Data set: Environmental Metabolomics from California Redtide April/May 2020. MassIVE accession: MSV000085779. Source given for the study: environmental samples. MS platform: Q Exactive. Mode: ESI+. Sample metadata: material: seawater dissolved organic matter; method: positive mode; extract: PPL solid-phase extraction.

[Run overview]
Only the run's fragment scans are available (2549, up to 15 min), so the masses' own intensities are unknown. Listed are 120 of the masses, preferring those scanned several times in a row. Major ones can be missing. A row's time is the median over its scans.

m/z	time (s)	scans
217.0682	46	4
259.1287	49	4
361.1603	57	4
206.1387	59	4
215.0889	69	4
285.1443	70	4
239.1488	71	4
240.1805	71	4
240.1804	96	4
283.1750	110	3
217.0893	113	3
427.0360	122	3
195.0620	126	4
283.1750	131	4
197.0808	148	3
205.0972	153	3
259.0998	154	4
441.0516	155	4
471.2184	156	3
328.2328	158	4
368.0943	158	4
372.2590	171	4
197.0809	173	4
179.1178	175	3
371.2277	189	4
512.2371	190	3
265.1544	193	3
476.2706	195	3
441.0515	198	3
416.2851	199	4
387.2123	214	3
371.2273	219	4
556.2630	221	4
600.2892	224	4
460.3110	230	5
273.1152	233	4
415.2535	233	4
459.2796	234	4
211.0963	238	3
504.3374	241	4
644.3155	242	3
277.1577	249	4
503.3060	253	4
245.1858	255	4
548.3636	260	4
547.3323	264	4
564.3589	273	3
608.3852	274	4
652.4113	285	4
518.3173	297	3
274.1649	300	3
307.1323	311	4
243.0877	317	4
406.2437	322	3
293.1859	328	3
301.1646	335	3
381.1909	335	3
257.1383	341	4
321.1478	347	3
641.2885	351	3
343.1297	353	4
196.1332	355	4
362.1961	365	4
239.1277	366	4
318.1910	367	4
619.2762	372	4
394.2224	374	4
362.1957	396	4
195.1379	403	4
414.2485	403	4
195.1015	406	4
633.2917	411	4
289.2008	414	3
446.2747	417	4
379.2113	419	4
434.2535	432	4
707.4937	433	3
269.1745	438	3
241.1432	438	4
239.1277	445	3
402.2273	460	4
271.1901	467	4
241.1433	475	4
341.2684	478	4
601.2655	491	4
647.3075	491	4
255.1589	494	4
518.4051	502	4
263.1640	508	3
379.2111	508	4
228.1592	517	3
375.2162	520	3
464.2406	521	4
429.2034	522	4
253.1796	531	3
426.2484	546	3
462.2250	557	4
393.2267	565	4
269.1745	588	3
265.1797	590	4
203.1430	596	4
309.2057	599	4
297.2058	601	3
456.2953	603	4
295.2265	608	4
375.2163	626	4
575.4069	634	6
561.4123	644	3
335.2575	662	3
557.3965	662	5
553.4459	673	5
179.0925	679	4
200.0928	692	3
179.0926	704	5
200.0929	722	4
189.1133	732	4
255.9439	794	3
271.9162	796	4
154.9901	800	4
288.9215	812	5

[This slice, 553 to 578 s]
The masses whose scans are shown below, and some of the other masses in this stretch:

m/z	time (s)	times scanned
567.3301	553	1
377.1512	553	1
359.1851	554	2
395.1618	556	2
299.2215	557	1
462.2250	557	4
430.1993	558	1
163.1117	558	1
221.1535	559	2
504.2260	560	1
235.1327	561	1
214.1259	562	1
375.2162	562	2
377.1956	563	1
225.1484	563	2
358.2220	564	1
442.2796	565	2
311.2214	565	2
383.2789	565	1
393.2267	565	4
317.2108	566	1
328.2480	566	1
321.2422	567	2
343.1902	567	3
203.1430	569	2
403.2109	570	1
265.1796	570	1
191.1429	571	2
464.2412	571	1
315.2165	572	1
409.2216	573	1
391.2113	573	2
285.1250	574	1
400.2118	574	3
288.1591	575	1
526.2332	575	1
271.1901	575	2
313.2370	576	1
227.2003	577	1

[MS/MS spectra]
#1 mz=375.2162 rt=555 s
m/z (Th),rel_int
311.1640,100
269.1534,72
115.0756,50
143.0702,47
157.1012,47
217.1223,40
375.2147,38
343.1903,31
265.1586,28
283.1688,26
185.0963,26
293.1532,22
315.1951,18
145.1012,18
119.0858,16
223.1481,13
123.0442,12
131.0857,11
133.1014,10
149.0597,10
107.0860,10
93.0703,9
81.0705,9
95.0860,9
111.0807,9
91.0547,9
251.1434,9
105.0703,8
The ion is C22H31O5+. (p = 0.99).
Fragment ions: 81.0705 C6H9+ | 91.0547 C7H7+ | 93.0703 C7H9+ | 95.0860 C7H11+ | 105.0703 C8H9+ | 107.0860 C8H11+ | 111.0807 C7H11O+ | 115.0756 C6H11O2+ | 119.0858 C9H11+ | 123.0442 C7H7O2+ | 131.0857 C10H11+ | 143.0702 C7H11O3+ | 145.1012 C11H13+ | 149.0597 C9H9O2+ | 157.1012 C12H13+ | 185.0963 C13H13O+ (C9H18O4 lost) | 217.1223 C14H17O2+ (C8H14O3 lost) | 223.1481 C17H19+ (C5H12O5 lost) | 265.1586 C19H21O+ | 269.1534 C18H21O2+ (C4H10O3 lost) | 283.1688 C19H23O2+ (C3H8O3 lost) | 293.1532 C20H21O2+ | 311.1640 C20H23O3+ | 315.1951 C20H27O3+ (C2H4O2 lost) | 343.1903 C21H27O4+ (CH4O lost) | 375.2147 precursor

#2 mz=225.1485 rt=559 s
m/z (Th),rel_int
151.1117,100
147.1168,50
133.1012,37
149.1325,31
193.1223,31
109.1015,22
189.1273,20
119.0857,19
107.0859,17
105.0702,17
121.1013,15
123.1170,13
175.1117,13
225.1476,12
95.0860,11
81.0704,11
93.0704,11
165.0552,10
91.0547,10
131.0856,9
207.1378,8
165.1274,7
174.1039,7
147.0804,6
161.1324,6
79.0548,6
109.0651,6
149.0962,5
C13H21O3+; most likely C13H20O3 as [M+H]+. No structure assigned. (p = 0.92).
Candidates for C13H20O3 [M+H]+, with the chance of each: Methyl jasmonate, CCC=CCC1C(=O)CCC1CC(=O)OC: 0.42 | something else: 0.58
Fragment ions: 79.0548 C6H7+ (C7H14O3 lost) | 81.0704 C6H9+ (C7H12O3 lost) | 91.0547 C7H7+ (C6H14O3 lost) | 93.0704 C7H9+ (C6H12O3 lost) | 95.0860 C7H11+ (C6H10O3 lost) | 105.0702 C8H9+ (C5H12O3 lost) | 107.0859 C8H11+ (C5H10O3 lost) | 109.0651 C7H9O+ (C6H12O2 lost) | 109.1015 C8H13+ (C5H8O3 lost) | 119.0857 C9H11+ (C4H10O3 lost) | 123.1170 C9H15+ (C4H6O3 lost) | 131.0856 C10H11+ | 147.0804 C10H11O+ | 147.1168 C11H15+ (C2H6O3 lost) | 149.0962 C10H13O+ (C3H8O2 lost) | 149.1325 C11H17+ (C2H4O3 lost) | 151.1117 C10H15O+ (C3H6O2 lost) | 161.1324 C12H17+ (CH2O2 + H2O lost) | 165.1274 C11H17O+ (C2H4O2 lost) | 175.1117 C12H15O+ | 189.1273 C13H17O+ (2 H2O lost) | 193.1223 C12H17O2+ (CH4O lost) | 207.1378 C13H19O2+ (H2O lost) | 225.1476 precursor

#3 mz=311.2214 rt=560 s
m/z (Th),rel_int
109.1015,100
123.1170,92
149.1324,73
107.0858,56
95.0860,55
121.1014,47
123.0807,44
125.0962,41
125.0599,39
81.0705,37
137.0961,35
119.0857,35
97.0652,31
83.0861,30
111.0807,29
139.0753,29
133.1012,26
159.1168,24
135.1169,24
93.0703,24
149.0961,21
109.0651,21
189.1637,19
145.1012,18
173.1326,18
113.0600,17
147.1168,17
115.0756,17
The ion is C18H31O4+. (p = 1.00).
Fragment ions: 81.0705 C6H9+ | 83.0861 C6H11+ | 93.0703 C7H9+ | 95.0860 C7H11+ | 97.0652 C6H9O+ | 107.0858 C8H11+ | 109.0651 C7H9O+ | 109.1015 C8H13+ | 111.0807 C7H11O+ | 113.0600 C6H9O2+ (C12H22O2 lost) | 115.0756 C6H11O2+ (C12H20O2 lost) | 119.0857 C9H11+ (C9H20O4 lost) | 123.1170 C9H15+ (C9H16O4 lost) | 125.0599 C7H9O2+ (C11H22O2 lost) | 125.0962 C8H13O+ (C10H18O3 lost) | 135.1169 C10H15+ (C8H16O4 lost) | 137.0961 C9H13O+ (C9H18O3 lost) | 139.0753 C8H11O2+ (C10H20O2 lost) | 145.1012 C11H13+ | 147.1168 C11H15+ (C7H16O4 lost) | 149.0961 C10H13O+ (C8H18O3 lost) | 149.1324 C11H17+ (C7H14O4 lost) | 159.1168 C12H15+ | 189.1637 C14H21+ (C4H10O4 lost)

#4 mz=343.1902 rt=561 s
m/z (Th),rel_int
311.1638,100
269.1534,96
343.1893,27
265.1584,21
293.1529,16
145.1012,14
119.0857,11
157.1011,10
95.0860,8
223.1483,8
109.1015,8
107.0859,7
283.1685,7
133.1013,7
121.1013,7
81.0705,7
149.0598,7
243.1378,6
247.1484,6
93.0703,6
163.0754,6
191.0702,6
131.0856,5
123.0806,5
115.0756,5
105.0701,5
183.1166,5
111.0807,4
The ion is C21H27O4+. (p = 1.00).
Fragment ions: 81.0705 C6H9+ | 93.0703 C7H9+ | 95.0860 C7H11+ | 105.0701 C8H9+ | 107.0859 C8H11+ | 109.1015 C8H13+ | 111.0807 C7H11O+ | 115.0756 C6H11O2+ | 119.0857 C9H11+ | 131.0856 C10H11+ | 145.1012 C11H13+ (C10H14O4 lost) | 149.0598 C9H9O2+ (C12H18O2 lost) | 157.1011 C12H13+ (C9H14O4 lost) | 163.0754 C10H11O2+ (C11H16O2 lost) | 183.1166 C14H15+ (C7H12O4 lost) | 191.0702 C11H11O3+ (C10H16O lost) | 223.1483 C17H19+ (C4H8O4 lost) | 243.1378 C16H19O2+ (C5H8O2 lost) | 247.1484 C19H19+ | 265.1584 C19H21O+ (C2H6O3 lost) | 269.1534 C18H21O2+ (C3H6O2 lost) | 311.1638 C20H23O3+ (CH4O lost) | 343.1893 precursor

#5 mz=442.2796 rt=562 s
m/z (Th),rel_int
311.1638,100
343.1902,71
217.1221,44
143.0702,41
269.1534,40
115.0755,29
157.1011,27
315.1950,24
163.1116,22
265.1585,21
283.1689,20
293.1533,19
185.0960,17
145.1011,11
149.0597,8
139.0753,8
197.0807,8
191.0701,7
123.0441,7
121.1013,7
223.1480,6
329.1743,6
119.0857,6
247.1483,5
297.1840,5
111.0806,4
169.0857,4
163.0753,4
C23H40NO7+; most likely C23H36O7 as [M+NH4]+. No structure assigned. (p = 0.82).
Fragment ions: 111.0806 C7H11O+ | 115.0755 C6H11O2+ | 119.0857 C9H11+ | 123.0441 C7H7O2+ | 139.0753 C8H11O2+ | 143.0702 C7H11O3+ | 145.1011 C11H13+ | 149.0597 C9H9O2+ | 157.1011 C12H13+ | 163.0753 C10H11O2+ | 163.1116 C11H15O+ | 169.0857 C9H13O3+ | 185.0960 C13H13O+ | 191.0701 C11H11O3+ | 197.0807 C10H13O4+ | 217.1221 C14H17O2+ | 223.1480 C17H19+ | 311.1638 C20H23O3+ | 315.1950 C20H27O3+ | 329.1743 C20H25O4+ | 343.1902 C21H27O4+

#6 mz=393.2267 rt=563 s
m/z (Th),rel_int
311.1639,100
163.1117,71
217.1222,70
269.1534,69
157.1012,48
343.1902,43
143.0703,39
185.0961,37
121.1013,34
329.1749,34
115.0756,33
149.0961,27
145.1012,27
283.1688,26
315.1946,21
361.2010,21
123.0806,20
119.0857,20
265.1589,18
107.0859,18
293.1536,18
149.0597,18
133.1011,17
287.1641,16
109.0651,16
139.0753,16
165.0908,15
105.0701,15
The ion is C22H33O6+. (p = 0.99).
Fragment ions: 105.0701 C8H9+ | 107.0859 C8H11+ | 109.0651 C7H9O+ | 115.0756 C6H11O2+ | 119.0857 C9H11+ | 139.0753 C8H11O2+ | 143.0703 C7H11O3+ | 145.1012 C11H13+ | 149.0597 C9H9O2+ | 149.0961 C10H13O+ | 157.1012 C12H13+ | 163.1117 C11H15O+ | 165.0908 C10H13O2+ | 185.0961 C13H13O+ | 217.1222 C14H17O2+ (C8H16O4 lost) | 265.1589 C19H21O+ | 283.1688 C19H23O2+ | 287.1641 C18H23O3+ (C4H10O3 lost) | 293.1536 C20H21O2+ | 311.1639 C20H23O3+ | 329.1749 C20H25O4+ | 343.1902 C21H27O4+ | 361.2010 C21H29O5+ (CH4O lost)

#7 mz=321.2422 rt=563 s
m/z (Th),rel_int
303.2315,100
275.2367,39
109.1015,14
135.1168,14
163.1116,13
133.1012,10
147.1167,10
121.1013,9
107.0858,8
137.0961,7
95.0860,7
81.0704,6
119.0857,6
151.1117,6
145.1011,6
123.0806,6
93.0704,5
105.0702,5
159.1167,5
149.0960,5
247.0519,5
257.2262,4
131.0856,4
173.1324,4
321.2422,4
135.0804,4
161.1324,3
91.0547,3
C20H33O3+; most likely C20H32O3 as [M+H]+. No structure assigned. (p = 0.89).
Candidates for C20H32O3 [M+H]+, with the chance of each: 12,15-Epoxy-13,14-dimethyloctadeca-12,14,16-trienoic acid, CC=Cc1oc(CCCCCCCCCCC(=O)O)c(C)c1C: 0.42 | 6-Oxocativic acid, CC1=CC(=O)C2C(C)(C)CCCC2(C)C1CCC(C)CC(=O)O: 0.06 | something else: 0.52
Fragment ions: 81.0704 C6H9+ | 93.0704 C7H9+ | 95.0860 C7H11+ | 105.0702 C8H9+ | 107.0858 C8H11+ | 109.1015 C8H13+ | 119.0857 C9H11+ | 135.1168 C10H15+ (C10H18O3 lost) | 137.0961 C9H13O+ (C11H20O2 lost) | 145.1011 C11H13+ (C9H20O3 lost) | 147.1167 C11H15+ (C9H18O3 lost) | 149.0960 C10H13O+ (C10H20O2 lost) | 151.1117 C10H15O+ (C10H18O2 lost) | 159.1167 C12H15+ (C8H18O3 lost) | 163.1116 C11H15O+ (C9H18O2 lost) | 257.2262 C19H29+ (CH2O2 + H2O lost) | 275.2367 C19H31O+ (CH2O2 lost) | 303.2315 C20H31O2+ (H2O lost) | 321.2422 precursor

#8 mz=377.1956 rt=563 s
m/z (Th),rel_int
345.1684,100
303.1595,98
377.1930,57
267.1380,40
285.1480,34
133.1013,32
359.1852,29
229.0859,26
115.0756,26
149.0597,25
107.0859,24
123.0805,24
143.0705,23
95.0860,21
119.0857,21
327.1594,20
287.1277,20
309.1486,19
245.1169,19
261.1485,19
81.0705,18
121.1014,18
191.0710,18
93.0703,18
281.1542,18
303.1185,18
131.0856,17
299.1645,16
Losses from the precursor: H2O to 359.1852. Fragments with one fitting formula: 143.0705 C7H11O3+, 131.0856 C10H11+, 119.0857 C9H11+, 115.0756 C6H11O2+, 107.0859 C8H11+, 95.0860 C7H11+, 93.0703 C7H9+.

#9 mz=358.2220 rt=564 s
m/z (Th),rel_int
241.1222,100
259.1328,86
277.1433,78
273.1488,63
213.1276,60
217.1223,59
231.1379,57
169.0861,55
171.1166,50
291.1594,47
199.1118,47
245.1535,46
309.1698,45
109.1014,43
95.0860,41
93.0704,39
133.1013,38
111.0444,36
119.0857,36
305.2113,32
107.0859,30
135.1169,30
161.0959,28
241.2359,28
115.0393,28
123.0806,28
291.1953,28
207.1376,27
C18H32NO6+; most likely C18H28O6 as [M+NH4]+. No structure assigned. (p = 1.00).
Fragment ions: 93.0704 C7H9+ | 95.0860 C7H11+ | 107.0859 C8H11+ | 109.1014 C8H13+ | 111.0444 C6H7O2+ | 115.0393 C5H7O3+ | 119.0857 C9H11+ | 135.1169 C10H15+ | 161.0959 C11H13O+ | 169.0861 C9H13O3+ (C9H19NO3 lost) | 171.1166 C13H15+ | 207.1376 C13H19O2+ (C5H13NO4 lost) | 213.1276 C15H17O+ | 231.1379 C15H19O2+ | 241.1222 C16H17O2+ | 245.1535 C16H21O2+ | 259.1328 C16H19O3+ | 273.1488 C17H21O3+ | 277.1433 C16H21O4+ | 291.1594 C17H23O4+ | 309.1698 C17H25O5+

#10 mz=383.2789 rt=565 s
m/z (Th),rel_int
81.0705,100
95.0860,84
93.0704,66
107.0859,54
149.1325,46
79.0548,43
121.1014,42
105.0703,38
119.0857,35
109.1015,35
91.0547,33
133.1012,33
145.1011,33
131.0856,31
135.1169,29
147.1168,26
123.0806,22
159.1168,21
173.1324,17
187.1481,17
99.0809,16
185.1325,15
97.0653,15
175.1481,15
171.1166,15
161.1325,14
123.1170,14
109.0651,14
C22H39O5+; most likely C22H38O5 as [M+H]+. No structure assigned. (p = 0.84). Likely class: Fatty Acyls.
Fragment ions: 79.0548 C6H7+ | 81.0705 C6H9+ | 91.0547 C7H7+ | 93.0704 C7H9+ | 95.0860 C7H11+ | 97.0653 C6H9O+ | 99.0809 C6H11O+ | 105.0703 C8H9+ | 107.0859 C8H11+ | 109.0651 C7H9O+ | 109.1015 C8H13+ | 119.0857 C9H11+ | 123.1170 C9H15+ | 131.0856 C10H11+ | 135.1169 C10H15+ | 145.1011 C11H13+ | 147.1168 C11H15+ | 149.1325 C11H17+ | 159.1168 C12H15+ | 161.1325 C12H17+ | 171.1166 C13H15+ | 173.1324 C13H17+ | 175.1481 C13H19+ | 185.1325 C14H17+ | 187.1481 C14H19+

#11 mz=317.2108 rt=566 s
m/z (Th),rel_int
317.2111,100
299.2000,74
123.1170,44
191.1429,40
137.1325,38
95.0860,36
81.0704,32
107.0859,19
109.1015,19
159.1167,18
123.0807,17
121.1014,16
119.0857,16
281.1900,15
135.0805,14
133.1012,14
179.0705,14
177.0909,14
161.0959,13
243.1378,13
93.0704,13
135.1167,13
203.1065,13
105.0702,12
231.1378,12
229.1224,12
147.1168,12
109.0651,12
C20H29O3+; most likely C20H28O3 as [M+H]+. No structure assigned. (p = 0.77).
Candidates for C20H28O3 [M+H]+, with the chance of each: hydroxyretinoate, CC(C=CC1=C(C)C(O)CCC1(C)C)=CC=CC(C)=CC(=O)O: 0.06 | CC(C=CC=C(C)C1=CC2C(C)(C)CCCC2(C)O1)=CC(=O)O: 0.04 | something else: 0.90
Fragment ions: 81.0704 C6H9+ | 93.0704 C7H9+ | 95.0860 C7H11+ | 105.0702 C8H9+ | 107.0859 C8H11+ | 109.0651 C7H9O+ | 109.1015 C8H13+ | 119.0857 C9H11+ (C11H18O3 lost) | 123.1170 C9H15+ (C11H14O3 lost) | 135.0805 C9H11O+ (C11H18O2 lost) | 135.1167 C10H15+ (C10H14O3 lost) | 137.1325 C10H17+ (C10H12O3 lost) | 147.1168 C11H15+ (C9H14O3 lost) | 159.1167 C12H15+ (C8H14O3 lost) | 161.0959 C11H13O+ (C9H16O2 lost) | 177.0909 C11H13O2+ (C9H16O lost) | 179.0705 C10H11O3+ (C10H18 lost) | 191.1429 C13H19O+ (C7H10O2 lost) | 203.1065 C13H15O2+ (C7H14O lost) | 229.1224 C15H17O2+ (C5H12O lost) | 231.1378 C15H19O2+ (C5H10O lost) | 243.1378 C16H19O2+ (C4H10O lost) | 281.1900 C20H25O+ (2 H2O lost) | 299.2000 C20H27O2+ (H2O lost) | 317.2111 precursor

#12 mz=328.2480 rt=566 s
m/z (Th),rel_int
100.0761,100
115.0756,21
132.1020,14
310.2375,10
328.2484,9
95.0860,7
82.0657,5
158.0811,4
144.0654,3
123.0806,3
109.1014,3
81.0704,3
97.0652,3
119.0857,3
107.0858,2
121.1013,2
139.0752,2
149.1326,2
The ion is C18H34NO4+. (p = 1.00).
Fragment ions: 82.0657 C5H8N+ | 95.0860 C7H11+ | 100.0761 C5H10NO+ | 115.0756 C6H11O2+ | 132.1020 C6H14NO2+ (C12H20O2 lost) | 310.2375 C18H32NO3+ (H2O lost) | 328.2484 precursor

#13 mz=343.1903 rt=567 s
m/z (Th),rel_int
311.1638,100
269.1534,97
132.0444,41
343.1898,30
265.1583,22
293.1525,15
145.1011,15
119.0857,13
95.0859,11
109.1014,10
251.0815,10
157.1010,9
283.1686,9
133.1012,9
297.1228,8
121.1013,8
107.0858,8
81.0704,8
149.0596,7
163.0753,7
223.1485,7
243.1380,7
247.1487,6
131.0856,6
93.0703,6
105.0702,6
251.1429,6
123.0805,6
The ion is C21H27O4+. (p = 1.00).
Fragment ions: 81.0704 C6H9+ | 93.0703 C7H9+ | 95.0859 C7H11+ | 105.0702 C8H9+ | 107.0858 C8H11+ | 109.1014 C8H13+ | 119.0857 C9H11+ | 131.0856 C10H11+ | 145.1011 C11H13+ (C10H14O4 lost) | 149.0596 C9H9O2+ (C12H18O2 lost) | 157.1010 C12H13+ (C9H14O4 lost) | 163.0753 C10H11O2+ (C11H16O2 lost) | 223.1485 C17H19+ (C4H8O4 lost) | 243.1380 C16H19O2+ (C5H8O2 lost) | 247.1487 C19H19+ | 251.1429 C18H19O+ (C3H8O3 lost) | 265.1583 C19H21O+ (C2H6O3 lost) | 269.1534 C18H21O2+ (C3H6O2 lost) | 283.1686 C19H23O2+ (C2H4O2 lost) | 311.1638 C20H23O3+ (CH4O lost) | 343.1898 precursor

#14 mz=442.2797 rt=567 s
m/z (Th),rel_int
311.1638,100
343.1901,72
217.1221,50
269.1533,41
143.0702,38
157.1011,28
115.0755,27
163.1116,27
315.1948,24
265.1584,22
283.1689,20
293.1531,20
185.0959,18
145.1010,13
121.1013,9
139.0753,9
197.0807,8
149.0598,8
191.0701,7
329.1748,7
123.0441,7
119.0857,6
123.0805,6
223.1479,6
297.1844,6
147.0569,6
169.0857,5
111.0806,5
C23H40NO7+; most likely C23H36O7 as [M+NH4]+. No structure assigned. (p = 0.82).
Fragment ions: 111.0806 C7H11O+ | 115.0755 C6H11O2+ | 119.0857 C9H11+ | 123.0441 C7H7O2+ | 139.0753 C8H11O2+ | 143.0702 C7H11O3+ | 145.1010 C11H13+ | 149.0598 C9H9O2+ | 157.1011 C12H13+ | 163.1116 C11H15O+ | 169.0857 C9H13O3+ | 185.0959 C13H13O+ | 191.0701 C11H11O3+ | 197.0807 C10H13O4+ | 217.1221 C14H17O2+ | 223.1479 C17H19+ | 297.1844 C20H25O2+ | 311.1638 C20H23O3+ | 329.1748 C20H25O4+ | 343.1901 C21H27O4+

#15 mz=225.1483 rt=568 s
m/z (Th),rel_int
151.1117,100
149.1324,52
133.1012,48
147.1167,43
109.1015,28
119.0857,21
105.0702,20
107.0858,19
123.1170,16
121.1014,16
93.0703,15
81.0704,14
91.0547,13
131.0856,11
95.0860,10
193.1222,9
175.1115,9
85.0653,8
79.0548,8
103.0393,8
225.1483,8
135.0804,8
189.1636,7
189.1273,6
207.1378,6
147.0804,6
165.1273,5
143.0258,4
C13H21O3+; most likely C13H20O3 as [M+H]+. No structure assigned. (p = 0.92).
Candidates for C13H20O3 [M+H]+, with the chance of each: Methyl jasmonate, CCC=CCC1C(=O)CCC1CC(=O)OC: 0.42 | something else: 0.58
Fragment ions: 79.0548 C6H7+ (C7H14O3 lost) | 81.0704 C6H9+ (C7H12O3 lost) | 85.0653 C5H9O+ (C8H12O2 lost) | 91.0547 C7H7+ (C6H14O3 lost) | 93.0703 C7H9+ (C6H12O3 lost) | 95.0860 C7H11+ (C6H10O3 lost) | 103.0393 C4H7O3+ (C9H14 lost) | 105.0702 C8H9+ (C5H12O3 lost) | 107.0858 C8H11+ (C5H10O3 lost) | 109.1015 C8H13+ (C5H8O3 lost) | 119.0857 C9H11+ (C4H10O3 lost) | 123.1170 C9H15+ (C4H6O3 lost) | 131.0856 C10H11+ | 135.0804 C9H11O+ (C4H10O2 lost) | 147.0804 C10H11O+ | 147.1167 C11H15+ (C2H6O3 lost) | 149.1324 C11H17+ (C2H4O3 lost) | 151.1117 C10H15O+ (C3H6O2 lost) | 165.1273 C11H17O+ (C2H4O2 lost) | 175.1115 C12H15O+ | 189.1273 C13H17O+ (2 H2O lost) | 193.1222 C12H17O2+ (CH4O lost) | 207.1378 C13H19O2+ (H2O lost) | 225.1483 precursor

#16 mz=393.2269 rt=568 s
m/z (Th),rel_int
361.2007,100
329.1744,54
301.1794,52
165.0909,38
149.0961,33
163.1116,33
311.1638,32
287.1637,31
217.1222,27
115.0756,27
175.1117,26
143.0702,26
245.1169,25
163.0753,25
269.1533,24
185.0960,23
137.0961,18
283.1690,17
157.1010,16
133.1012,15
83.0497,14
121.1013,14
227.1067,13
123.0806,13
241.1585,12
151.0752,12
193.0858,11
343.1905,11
The ion is C22H33O6+. (p = 0.97).
Fragment ions: 83.0497 C5H7O+ | 115.0756 C6H11O2+ | 137.0961 C9H13O+ | 143.0702 C7H11O3+ | 149.0961 C10H13O+ | 151.0752 C9H11O2+ | 157.1010 C12H13+ | 163.0753 C10H11O2+ | 163.1116 C11H15O+ | 165.0909 C10H13O2+ | 175.1117 C12H15O+ | 185.0960 C13H13O+ | 193.0858 C11H13O3+ | 217.1222 C14H17O2+ (C8H16O4 lost) | 241.1585 C17H21O+ (C5H12O5 lost) | 245.1169 C15H17O3+ (C7H16O3 lost) | 283.1690 C19H23O2+ | 287.1637 C18H23O3+ (C4H10O3 lost) | 301.1794 C19H25O3+ (C3H8O3 lost) | 311.1638 C20H23O3+ | 329.1744 C20H25O4+ | 343.1905 C21H27O4+ | 361.2007 C21H29O5+ (CH4O lost)

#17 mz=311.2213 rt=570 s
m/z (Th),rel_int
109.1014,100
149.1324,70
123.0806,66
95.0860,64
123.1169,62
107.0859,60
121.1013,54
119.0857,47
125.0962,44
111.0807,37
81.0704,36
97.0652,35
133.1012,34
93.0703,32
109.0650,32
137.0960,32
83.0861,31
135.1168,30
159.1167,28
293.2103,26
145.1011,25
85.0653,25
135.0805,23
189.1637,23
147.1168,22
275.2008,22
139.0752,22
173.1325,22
The ion is C18H31O4+. (p = 1.00).
Fragment ions: 81.0704 C6H9+ | 83.0861 C6H11+ | 85.0653 C5H9O+ | 93.0703 C7H9+ | 95.0860 C7H11+ | 97.0652 C6H9O+ | 107.0859 C8H11+ | 109.0650 C7H9O+ | 109.1014 C8H13+ | 111.0807 C7H11O+ | 119.0857 C9H11+ (C9H20O4 lost) | 123.1169 C9H15+ (C9H16O4 lost) | 125.0962 C8H13O+ (C10H18O3 lost) | 135.0805 C9H11O+ (C9H20O3 lost) | 135.1168 C10H15+ (C8H16O4 lost) | 137.0960 C9H13O+ (C9H18O3 lost) | 139.0752 C8H11O2+ (C10H20O2 lost) | 145.1011 C11H13+ | 147.1168 C11H15+ (C7H16O4 lost) | 149.1324 C11H17+ (C7H14O4 lost) | 159.1167 C12H15+ | 189.1637 C14H21+ (C4H10O4 lost) | 275.2008 C18H27O2+ (2 H2O lost)

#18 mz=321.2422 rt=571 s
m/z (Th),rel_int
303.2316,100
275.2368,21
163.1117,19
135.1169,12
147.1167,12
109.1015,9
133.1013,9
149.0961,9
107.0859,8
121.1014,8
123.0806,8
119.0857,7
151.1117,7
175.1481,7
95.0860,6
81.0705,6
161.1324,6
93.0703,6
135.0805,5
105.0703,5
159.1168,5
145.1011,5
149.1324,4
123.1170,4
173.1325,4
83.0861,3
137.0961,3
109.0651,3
C20H33O3+; most likely C20H32O3 as [M+H]+. No structure assigned. (p = 0.90).
Candidates for C20H32O3 [M+H]+, with the chance of each: 12,15-Epoxy-13,14-dimethyloctadeca-12,14,16-trienoic acid, CC=Cc1oc(CCCCCCCCCCC(=O)O)c(C)c1C: 0.42 | 6-Oxocativic acid, CC1=CC(=O)C2C(C)(C)CCCC2(C)C1CCC(C)CC(=O)O: 0.06 | something else: 0.52
Fragment ions: 81.0705 C6H9+ | 93.0703 C7H9+ | 95.0860 C7H11+ | 105.0703 C8H9+ | 107.0859 C8H11+ | 109.1015 C8H13+ | 119.0857 C9H11+ | 135.0805 C9H11O+ (C11H22O2 lost) | 135.1169 C10H15+ (C10H18O3 lost) | 145.1011 C11H13+ (C9H20O3 lost) | 147.1167 C11H15+ (C9H18O3 lost) | 149.0961 C10H13O+ (C10H20O2 lost) | 151.1117 C10H15O+ (C10H18O2 lost) | 159.1168 C12H15+ (C8H18O3 lost) | 161.1324 C12H17+ (C8H16O3 lost) | 163.1117 C11H15O+ (C9H18O2 lost) | 175.1481 C13H19+ (C7H14O3 lost) | 275.2368 C19H31O+ (CH2O2 lost) | 303.2316 C20H31O2+ (H2O lost)

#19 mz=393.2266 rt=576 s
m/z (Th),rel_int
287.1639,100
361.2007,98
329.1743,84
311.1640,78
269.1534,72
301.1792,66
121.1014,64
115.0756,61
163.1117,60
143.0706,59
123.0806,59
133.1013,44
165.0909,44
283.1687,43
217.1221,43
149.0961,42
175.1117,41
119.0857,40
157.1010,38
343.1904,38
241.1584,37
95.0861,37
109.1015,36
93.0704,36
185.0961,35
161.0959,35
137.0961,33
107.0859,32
The ion is C22H33O6+. (p = 0.99).
Fragment ions: 93.0704 C7H9+ | 95.0861 C7H11+ | 107.0859 C8H11+ | 109.1015 C8H13+ | 115.0756 C6H11O2+ | 119.0857 C9H11+ | 137.0961 C9H13O+ | 143.0706 C7H11O3+ | 149.0961 C10H13O+ | 157.1010 C12H13+ | 161.0959 C11H13O+ | 163.1117 C11H15O+ | 165.0909 C10H13O2+ | 175.1117 C12H15O+ | 185.0961 C13H13O+ | 217.1221 C14H17O2+ (C8H16O4 lost) | 241.1584 C17H21O+ (C5H12O5 lost) | 283.1687 C19H23O2+ | 287.1639 C18H23O3+ (C4H10O3 lost) | 311.1640 C20H23O3+ | 329.1743 C20H25O4+ | 343.1904 C21H27O4+ | 361.2007 C21H29O5+ (CH4O lost)

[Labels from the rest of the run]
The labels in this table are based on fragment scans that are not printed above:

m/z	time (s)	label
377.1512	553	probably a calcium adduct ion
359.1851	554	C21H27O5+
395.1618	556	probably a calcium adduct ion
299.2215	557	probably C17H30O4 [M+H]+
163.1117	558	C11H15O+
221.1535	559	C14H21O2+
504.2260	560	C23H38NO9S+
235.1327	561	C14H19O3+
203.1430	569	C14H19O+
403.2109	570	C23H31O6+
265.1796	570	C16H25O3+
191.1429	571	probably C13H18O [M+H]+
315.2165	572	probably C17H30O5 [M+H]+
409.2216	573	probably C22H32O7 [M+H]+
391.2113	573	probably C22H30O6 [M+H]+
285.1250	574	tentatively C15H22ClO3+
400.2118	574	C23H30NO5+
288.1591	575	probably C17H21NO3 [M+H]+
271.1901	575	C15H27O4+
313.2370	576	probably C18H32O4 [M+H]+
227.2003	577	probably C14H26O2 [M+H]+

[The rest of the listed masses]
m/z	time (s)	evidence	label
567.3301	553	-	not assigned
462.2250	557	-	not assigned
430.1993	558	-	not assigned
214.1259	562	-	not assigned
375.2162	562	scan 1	C22H31O5+
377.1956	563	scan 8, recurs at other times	not assigned (perhaps background, or a peak's tail)
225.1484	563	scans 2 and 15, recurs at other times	probably C13H20O3 [M+H]+ (perhaps background, or a peak's tail)
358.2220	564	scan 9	probably C18H28O6 [M+NH4]+
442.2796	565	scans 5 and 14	probably C23H36O7 [M+NH4]+
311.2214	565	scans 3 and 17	C18H31O4+
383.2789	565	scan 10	probably C22H38O5 [M+H]+
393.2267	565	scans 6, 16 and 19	C22H33O6+
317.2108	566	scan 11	probably C20H28O3 [M+H]+
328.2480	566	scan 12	C18H34NO4+
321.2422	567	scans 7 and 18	probably C20H32O3 [M+H]+
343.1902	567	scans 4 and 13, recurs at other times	C21H27O4+ (perhaps background, or a peak's tail)
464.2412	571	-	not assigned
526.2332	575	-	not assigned